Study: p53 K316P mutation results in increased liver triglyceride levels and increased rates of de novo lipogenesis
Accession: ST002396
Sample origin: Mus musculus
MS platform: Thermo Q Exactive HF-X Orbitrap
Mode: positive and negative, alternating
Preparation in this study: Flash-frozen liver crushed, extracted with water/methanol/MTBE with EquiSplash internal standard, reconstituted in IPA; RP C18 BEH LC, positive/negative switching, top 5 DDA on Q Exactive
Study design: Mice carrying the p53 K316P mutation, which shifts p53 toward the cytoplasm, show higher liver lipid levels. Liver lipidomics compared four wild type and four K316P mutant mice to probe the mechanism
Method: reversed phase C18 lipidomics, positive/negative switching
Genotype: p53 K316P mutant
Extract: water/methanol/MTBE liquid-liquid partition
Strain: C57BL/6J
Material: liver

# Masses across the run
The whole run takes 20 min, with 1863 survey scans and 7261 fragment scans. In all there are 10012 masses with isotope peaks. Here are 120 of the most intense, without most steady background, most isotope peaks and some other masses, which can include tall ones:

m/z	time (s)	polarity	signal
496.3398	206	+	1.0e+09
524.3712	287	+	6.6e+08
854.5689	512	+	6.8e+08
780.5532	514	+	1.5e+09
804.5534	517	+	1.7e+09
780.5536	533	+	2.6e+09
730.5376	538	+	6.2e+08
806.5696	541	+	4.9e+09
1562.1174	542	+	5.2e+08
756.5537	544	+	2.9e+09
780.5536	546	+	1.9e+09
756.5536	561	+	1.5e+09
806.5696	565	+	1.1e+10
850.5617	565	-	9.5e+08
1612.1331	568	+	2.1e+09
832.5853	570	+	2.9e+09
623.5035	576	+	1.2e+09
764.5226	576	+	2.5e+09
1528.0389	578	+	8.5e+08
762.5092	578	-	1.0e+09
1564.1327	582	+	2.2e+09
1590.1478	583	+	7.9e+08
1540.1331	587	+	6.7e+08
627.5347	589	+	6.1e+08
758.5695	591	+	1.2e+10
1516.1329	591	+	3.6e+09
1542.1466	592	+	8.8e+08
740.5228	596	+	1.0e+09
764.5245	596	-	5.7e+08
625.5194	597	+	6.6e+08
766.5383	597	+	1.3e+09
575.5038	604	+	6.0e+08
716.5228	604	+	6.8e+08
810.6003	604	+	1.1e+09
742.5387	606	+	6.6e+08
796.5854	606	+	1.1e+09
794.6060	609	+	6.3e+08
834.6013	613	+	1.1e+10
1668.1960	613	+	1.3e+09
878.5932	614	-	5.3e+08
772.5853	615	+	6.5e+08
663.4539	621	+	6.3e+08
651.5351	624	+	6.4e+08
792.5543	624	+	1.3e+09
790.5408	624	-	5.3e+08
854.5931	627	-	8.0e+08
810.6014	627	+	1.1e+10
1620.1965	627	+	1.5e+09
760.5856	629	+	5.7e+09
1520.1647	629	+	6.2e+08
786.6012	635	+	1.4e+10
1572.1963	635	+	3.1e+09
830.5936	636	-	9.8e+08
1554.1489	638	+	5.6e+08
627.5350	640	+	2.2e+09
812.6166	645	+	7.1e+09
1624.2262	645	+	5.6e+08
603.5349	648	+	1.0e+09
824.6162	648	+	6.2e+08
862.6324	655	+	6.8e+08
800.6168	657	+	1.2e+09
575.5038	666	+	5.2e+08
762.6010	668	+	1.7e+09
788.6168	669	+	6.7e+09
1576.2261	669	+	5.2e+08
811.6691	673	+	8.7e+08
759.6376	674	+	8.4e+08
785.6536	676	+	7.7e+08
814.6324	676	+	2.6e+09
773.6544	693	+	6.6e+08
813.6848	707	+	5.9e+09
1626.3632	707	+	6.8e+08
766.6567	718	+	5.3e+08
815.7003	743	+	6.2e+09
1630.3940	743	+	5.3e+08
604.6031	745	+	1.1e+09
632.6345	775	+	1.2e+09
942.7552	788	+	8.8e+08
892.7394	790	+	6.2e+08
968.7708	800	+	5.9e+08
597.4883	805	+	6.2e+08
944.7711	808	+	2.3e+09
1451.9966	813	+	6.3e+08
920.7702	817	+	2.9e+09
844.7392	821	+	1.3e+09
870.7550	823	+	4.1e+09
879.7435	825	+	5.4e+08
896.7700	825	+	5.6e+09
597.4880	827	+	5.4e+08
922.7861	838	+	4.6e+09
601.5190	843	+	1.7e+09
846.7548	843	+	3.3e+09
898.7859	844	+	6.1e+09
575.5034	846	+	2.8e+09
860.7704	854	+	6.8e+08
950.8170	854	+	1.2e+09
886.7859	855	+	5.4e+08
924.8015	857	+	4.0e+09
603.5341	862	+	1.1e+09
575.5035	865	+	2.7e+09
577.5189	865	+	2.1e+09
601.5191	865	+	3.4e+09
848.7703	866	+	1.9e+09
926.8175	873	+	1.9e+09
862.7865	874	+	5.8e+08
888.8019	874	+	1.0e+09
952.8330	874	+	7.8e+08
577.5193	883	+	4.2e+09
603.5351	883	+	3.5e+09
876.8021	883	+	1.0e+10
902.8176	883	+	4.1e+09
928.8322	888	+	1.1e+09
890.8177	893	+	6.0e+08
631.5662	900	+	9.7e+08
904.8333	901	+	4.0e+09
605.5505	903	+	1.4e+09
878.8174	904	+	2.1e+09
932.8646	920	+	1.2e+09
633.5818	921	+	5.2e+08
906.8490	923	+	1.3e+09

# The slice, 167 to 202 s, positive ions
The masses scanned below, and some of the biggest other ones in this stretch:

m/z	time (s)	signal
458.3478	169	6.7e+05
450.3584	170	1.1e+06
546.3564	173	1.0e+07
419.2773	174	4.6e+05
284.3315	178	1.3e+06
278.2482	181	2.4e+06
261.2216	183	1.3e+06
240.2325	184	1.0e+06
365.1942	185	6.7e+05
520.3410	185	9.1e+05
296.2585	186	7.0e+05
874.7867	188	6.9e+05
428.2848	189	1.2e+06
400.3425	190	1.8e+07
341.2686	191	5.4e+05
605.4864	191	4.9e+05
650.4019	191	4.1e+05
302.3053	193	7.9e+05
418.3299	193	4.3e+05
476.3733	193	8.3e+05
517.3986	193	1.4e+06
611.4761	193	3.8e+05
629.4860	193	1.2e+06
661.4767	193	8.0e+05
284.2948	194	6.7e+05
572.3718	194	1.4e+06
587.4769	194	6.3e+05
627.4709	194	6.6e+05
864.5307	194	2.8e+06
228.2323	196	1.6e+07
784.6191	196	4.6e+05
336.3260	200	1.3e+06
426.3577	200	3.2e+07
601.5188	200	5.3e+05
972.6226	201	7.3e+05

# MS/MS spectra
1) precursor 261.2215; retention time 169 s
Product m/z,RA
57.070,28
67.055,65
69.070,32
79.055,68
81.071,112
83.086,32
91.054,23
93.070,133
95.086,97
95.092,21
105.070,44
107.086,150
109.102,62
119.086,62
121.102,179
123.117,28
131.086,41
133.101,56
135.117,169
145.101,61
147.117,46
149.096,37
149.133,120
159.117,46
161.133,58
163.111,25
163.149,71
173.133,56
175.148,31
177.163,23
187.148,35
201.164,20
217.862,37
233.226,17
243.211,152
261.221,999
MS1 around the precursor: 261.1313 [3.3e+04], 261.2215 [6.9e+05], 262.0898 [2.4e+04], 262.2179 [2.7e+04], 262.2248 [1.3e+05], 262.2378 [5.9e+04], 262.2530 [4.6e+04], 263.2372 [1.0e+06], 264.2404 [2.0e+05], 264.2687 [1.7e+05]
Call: The ion is C18H29O+.
Peak formulas, by exact mass: 57.070 = C4H9+; 67.055 = C5H7+; 69.070 = C5H9+; 79.055 = C6H7+; 81.071 = C6H9+; 83.086 = C6H11+; 91.054 = C7H7+; 93.070 = C7H9+; 95.086 = C7H11+; 105.070 = C8H9+; 107.086 = C8H11+; 109.102 = C8H13+; 119.086 = C9H11+; 121.102 = C9H13+; 123.117 = C9H15+; 131.086 = C10H11+; 133.101 = C10H13+; 135.117 = C10H15+; 145.101 = C11H13+; 147.117 = C11H15+; 149.096 = C10H13O+; 149.133 = C11H17+; 159.117 = C12H15+; 161.133 = C12H17+; 163.149 = C12H19+; 173.133 = C13H17+; 175.148 = C13H19+; 187.148 = C14H19+; 201.164 = C15H21+; 243.211 = C18H27+; 261.221 = precursor

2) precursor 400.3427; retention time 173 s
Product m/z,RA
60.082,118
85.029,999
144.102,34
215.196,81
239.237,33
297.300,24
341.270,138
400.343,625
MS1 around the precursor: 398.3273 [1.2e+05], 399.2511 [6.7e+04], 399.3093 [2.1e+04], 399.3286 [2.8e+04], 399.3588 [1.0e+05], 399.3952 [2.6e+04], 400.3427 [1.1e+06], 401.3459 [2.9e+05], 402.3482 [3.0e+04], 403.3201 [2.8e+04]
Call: The ion is C23H46NO4+. Likely class: Fatty Acyls.
Peak formulas, by exact mass: 60.082 = C3H10N+; 85.029 = C4H5O2+; 341.270 = C20H37O4+; 400.343 = precursor

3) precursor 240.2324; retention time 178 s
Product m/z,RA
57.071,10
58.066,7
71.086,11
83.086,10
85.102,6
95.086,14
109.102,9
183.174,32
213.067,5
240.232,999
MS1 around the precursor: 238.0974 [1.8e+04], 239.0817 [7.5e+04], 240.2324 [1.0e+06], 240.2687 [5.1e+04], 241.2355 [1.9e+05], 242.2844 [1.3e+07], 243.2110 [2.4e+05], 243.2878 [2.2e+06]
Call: The ion is C15H30NO+.
Peak formulas, by exact mass: 57.071 = C4H9+; 58.066 = C3H8N+; 71.086 = C5H11+; 83.086 = C6H11+; 85.102 = C6H13+; 95.086 = C7H11+; 109.102 = C8H13+; 183.174 = C12H23O+; 240.232 = precursor

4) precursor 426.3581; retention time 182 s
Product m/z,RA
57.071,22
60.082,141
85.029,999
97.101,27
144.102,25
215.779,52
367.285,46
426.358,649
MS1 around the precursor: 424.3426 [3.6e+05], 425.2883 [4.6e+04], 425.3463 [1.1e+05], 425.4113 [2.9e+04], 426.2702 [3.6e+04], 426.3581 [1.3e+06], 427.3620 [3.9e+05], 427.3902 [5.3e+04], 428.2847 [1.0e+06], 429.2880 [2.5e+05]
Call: The ion is C25H48NO4+. Likely class: Fatty Acyls.
Peak formulas, by exact mass: 60.082 = C3H10N+; 85.029 = C4H5O2+; 367.285 = C22H39O4+; 426.358 = precursor

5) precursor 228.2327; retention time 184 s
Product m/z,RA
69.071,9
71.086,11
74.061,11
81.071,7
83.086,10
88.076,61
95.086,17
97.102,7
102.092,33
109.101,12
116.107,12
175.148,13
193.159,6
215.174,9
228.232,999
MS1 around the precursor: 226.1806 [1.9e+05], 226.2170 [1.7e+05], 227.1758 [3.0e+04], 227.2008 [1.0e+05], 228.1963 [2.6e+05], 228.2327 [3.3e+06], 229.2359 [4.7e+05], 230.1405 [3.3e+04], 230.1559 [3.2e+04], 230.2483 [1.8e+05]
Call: [M+H]+ of C14H29NO; probably Tetradecanamide, CCCCCCCCCCCCCC(N)=O or a near isomer. Likely class: Fatty Acyls.
Peak formulas, by exact mass: 69.071 = C5H9+; 71.086 = C5H11+; 74.061 = C3H8NO+; 81.071 = C6H9+; 83.086 = C6H11+; 88.076 = C4H10NO+; 95.086 = C7H11+; 97.102 = C7H13+; 102.092 = C5H12NO+; 109.101 = C8H13+; 116.107 = C6H14NO+; 228.232 = precursor

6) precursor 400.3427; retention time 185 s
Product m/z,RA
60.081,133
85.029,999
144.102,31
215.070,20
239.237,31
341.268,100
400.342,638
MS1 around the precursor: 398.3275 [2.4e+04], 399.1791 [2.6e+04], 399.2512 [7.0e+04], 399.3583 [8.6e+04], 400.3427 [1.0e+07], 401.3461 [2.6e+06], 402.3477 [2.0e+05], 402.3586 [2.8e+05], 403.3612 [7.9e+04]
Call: The ion is C23H46NO4+. Likely class: Fatty Acyls.
Peak formulas, by exact mass: 60.081 = C3H10N+; 85.029 = C4H5O2+; 341.268 = C20H37O4+; 400.342 = precursor

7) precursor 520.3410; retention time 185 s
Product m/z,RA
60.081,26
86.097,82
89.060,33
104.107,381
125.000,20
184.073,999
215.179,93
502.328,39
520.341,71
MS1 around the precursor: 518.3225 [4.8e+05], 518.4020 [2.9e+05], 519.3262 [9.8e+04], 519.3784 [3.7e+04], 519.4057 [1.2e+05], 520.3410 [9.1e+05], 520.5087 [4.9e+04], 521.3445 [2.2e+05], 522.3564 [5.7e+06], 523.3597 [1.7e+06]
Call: Level 3: LPC 18:2 | C26H50NO7P | [M+H]+.
Peak formulas, by exact mass: 86.097 = C5H12N+; 104.107 = C5H14NO+; 184.073 = C5H15NO4P+; 215.179 = C16H23+; 520.341 = precursor

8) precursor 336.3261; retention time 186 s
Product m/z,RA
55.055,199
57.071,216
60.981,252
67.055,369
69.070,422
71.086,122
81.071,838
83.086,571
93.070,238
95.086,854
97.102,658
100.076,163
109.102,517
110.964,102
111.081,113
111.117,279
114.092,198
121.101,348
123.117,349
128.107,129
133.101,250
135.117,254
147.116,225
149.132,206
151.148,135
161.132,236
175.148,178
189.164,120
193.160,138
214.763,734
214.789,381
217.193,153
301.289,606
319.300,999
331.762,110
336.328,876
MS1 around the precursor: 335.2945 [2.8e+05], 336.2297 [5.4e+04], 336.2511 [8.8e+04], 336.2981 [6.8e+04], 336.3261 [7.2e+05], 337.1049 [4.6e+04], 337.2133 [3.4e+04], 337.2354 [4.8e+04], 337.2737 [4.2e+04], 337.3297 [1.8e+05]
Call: A weak lead: FA 22:2 amide, C22H41NO, [M+H]+.
Peak formulas, by exact mass: 55.055 = C4H7+; 57.071 = C4H9+; 67.055 = C5H7+; 69.070 = C5H9+; 71.086 = C5H11+; 81.071 = C6H9+; 83.086 = C6H11+; 93.070 = C7H9+; 95.086 = C7H11+; 97.102 = C7H13+; 100.076 = C5H10NO+; 109.102 = C8H13+; 111.081 = C7H11O+; 111.117 = C8H15+; 114.092 = C6H12NO+; 121.101 = C9H13+; 123.117 = C9H15+; 128.107 = C7H14NO+; 133.101 = C10H13+; 135.117 = C10H15+; 147.116 = C11H15+; 149.132 = C11H17+; 151.148 = C11H19+; 161.132 = C12H17+; 175.148 = C13H19+; 193.160 = C13H21O+; 301.289 = C22H37+; 319.300 = C22H39O+; 336.328 = precursor

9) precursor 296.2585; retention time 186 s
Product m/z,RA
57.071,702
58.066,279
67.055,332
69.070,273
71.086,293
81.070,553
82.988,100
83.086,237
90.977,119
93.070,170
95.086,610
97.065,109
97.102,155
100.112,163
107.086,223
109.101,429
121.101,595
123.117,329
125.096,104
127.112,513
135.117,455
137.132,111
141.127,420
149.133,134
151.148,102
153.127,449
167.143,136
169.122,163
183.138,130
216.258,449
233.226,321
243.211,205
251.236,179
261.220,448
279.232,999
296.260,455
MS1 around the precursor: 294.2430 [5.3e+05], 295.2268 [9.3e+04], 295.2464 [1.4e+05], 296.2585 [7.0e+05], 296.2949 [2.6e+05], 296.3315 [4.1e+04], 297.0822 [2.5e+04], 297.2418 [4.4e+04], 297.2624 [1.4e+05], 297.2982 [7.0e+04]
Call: The ion is C18H34NO2+.
Peak formulas, by exact mass: 57.071 = C4H9+; 67.055 = C5H7+; 69.070 = C5H9+; 71.086 = C5H11+; 81.070 = C6H9+; 83.086 = C6H11+; 93.070 = C7H9+; 95.086 = C7H11+; 97.065 = C6H9O+; 97.102 = C7H13+; 107.086 = C8H11+; 109.101 = C8H13+; 121.101 = C9H13+; 123.117 = C9H15+; 125.096 = C8H13O+; 127.112 = C8H15O+; 135.117 = C10H15+; 137.132 = C10H17+; 141.127 = C9H17O+; 149.133 = C11H17+; 153.127 = C10H17O+; 167.143 = C11H19O+; 169.122 = C10H17O2+; 183.138 = C11H19O2+; 243.211 = C18H27+; 279.232 = C18H31O2+; 296.260 = precursor

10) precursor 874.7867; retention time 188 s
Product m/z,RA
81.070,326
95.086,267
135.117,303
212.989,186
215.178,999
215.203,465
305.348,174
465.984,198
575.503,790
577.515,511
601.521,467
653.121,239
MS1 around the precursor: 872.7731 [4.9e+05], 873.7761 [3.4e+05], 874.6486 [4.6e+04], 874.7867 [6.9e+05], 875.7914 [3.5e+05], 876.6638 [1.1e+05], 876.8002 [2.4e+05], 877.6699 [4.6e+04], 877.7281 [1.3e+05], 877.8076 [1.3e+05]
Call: The ion is C55H104NO6+.

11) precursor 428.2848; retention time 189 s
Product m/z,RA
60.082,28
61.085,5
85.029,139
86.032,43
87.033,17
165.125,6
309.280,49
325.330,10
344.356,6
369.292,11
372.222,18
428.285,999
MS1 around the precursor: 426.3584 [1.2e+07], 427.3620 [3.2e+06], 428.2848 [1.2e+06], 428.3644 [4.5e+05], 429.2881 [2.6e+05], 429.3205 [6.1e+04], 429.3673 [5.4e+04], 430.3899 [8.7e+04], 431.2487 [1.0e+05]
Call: Small ions: 85.029 C4H5O2+, 60.082 C3H10N+.

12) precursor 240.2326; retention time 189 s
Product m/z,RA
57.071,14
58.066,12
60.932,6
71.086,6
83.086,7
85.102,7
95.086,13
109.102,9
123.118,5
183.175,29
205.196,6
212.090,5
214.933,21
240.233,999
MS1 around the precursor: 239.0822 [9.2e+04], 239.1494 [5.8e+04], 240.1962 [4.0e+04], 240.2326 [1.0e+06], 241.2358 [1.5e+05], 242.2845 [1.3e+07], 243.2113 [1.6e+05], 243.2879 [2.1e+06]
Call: The ion is C15H30NO+.
Ranked candidates: Lauric isopropanolamide, CCCCCCCCCCCC(=O)NCC(C)O as [M+H-H2O]+ (0.15); N-cyclopropyldodecanamide, CCCCCCCCCCCC(=O)NC1CC1 as [M+H]+ (0.04); N-(3-hydroxypropyl)dodecanamide, CCCCCCCCCCCC(=O)NCCCO as [M+H-H2O]+ (0.04); other (0.77)
Peak formulas, by exact mass: 57.071 = C4H9+; 58.066 = C3H8N+; 71.086 = C5H11+; 83.086 = C6H11+; 85.102 = C6H13+; 95.086 = C7H11+; 109.102 = C8H13+; 123.118 = C9H15+; 183.175 = C12H23O+; 205.196 = C15H25+; 240.233 = precursor

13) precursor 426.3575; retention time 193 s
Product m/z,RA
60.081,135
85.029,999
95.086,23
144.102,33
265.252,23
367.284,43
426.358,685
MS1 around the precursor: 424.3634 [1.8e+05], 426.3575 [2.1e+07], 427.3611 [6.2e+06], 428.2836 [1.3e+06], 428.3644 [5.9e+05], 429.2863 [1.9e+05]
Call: The ion is C25H48NO4+. Likely class: Fatty Acyls.
Peak formulas, by exact mass: 60.081 = C3H10N+; 85.029 = C4H5O2+; 426.358 = precursor

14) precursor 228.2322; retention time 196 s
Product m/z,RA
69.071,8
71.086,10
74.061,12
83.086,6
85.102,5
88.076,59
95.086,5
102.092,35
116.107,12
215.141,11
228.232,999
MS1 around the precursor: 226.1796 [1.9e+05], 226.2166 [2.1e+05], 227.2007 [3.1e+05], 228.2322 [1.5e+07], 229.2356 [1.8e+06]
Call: The ion is C14H30NO+. Likely class: Fatty Acyls.
Peak formulas, by exact mass: 69.071 = C5H9+; 71.086 = C5H11+; 74.061 = C3H8NO+; 83.086 = C6H11+; 85.102 = C6H13+; 88.076 = C4H10NO+; 95.086 = C7H11+; 102.092 = C5H12NO+; 116.107 = C6H14NO+; 228.232 = precursor

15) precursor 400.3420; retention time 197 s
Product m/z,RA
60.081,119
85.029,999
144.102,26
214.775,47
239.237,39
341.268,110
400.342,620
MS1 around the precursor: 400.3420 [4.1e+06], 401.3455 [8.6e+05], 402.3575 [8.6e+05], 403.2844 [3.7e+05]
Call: The ion is C23H46NO4+. Likely class: Fatty Acyls.
Peak formulas, by exact mass: 60.081 = C3H10N+; 85.029 = C4H5O2+; 400.342 = precursor

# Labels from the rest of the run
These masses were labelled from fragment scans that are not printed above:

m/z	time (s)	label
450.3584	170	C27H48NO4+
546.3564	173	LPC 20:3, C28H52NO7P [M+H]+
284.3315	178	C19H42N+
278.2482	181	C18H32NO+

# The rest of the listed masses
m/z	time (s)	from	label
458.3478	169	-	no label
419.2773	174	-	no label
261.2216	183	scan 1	C18H29O+
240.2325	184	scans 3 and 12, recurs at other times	C15H30NO+ (perhaps background, or a peak's tail)
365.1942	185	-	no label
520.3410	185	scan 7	LPC 18:2, C26H50NO7P [M+H]+
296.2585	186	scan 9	C18H34NO2+
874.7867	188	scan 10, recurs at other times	probably C55H104NO6+ (perhaps background, or a peak's tail)
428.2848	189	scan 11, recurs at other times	no label (perhaps background, or a peak's tail)
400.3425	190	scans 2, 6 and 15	C23H46NO4+
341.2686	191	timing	probably an in-source fragment of the molecule that gives 400.3425 (C23H46NO4+)
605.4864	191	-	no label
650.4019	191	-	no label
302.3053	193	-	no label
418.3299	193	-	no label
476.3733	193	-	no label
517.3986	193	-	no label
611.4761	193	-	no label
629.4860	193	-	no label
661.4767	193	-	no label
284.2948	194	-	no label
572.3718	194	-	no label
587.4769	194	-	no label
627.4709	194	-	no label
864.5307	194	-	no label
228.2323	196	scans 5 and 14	likely Tetradecanamide or an isomer, C14H29NO [M+H]+, usually a lab contaminant
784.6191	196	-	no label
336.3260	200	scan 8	tentatively FA 22:2 amide, C22H41NO [M+H]+, usually a lab contaminant
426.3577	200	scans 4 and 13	C25H48NO4+
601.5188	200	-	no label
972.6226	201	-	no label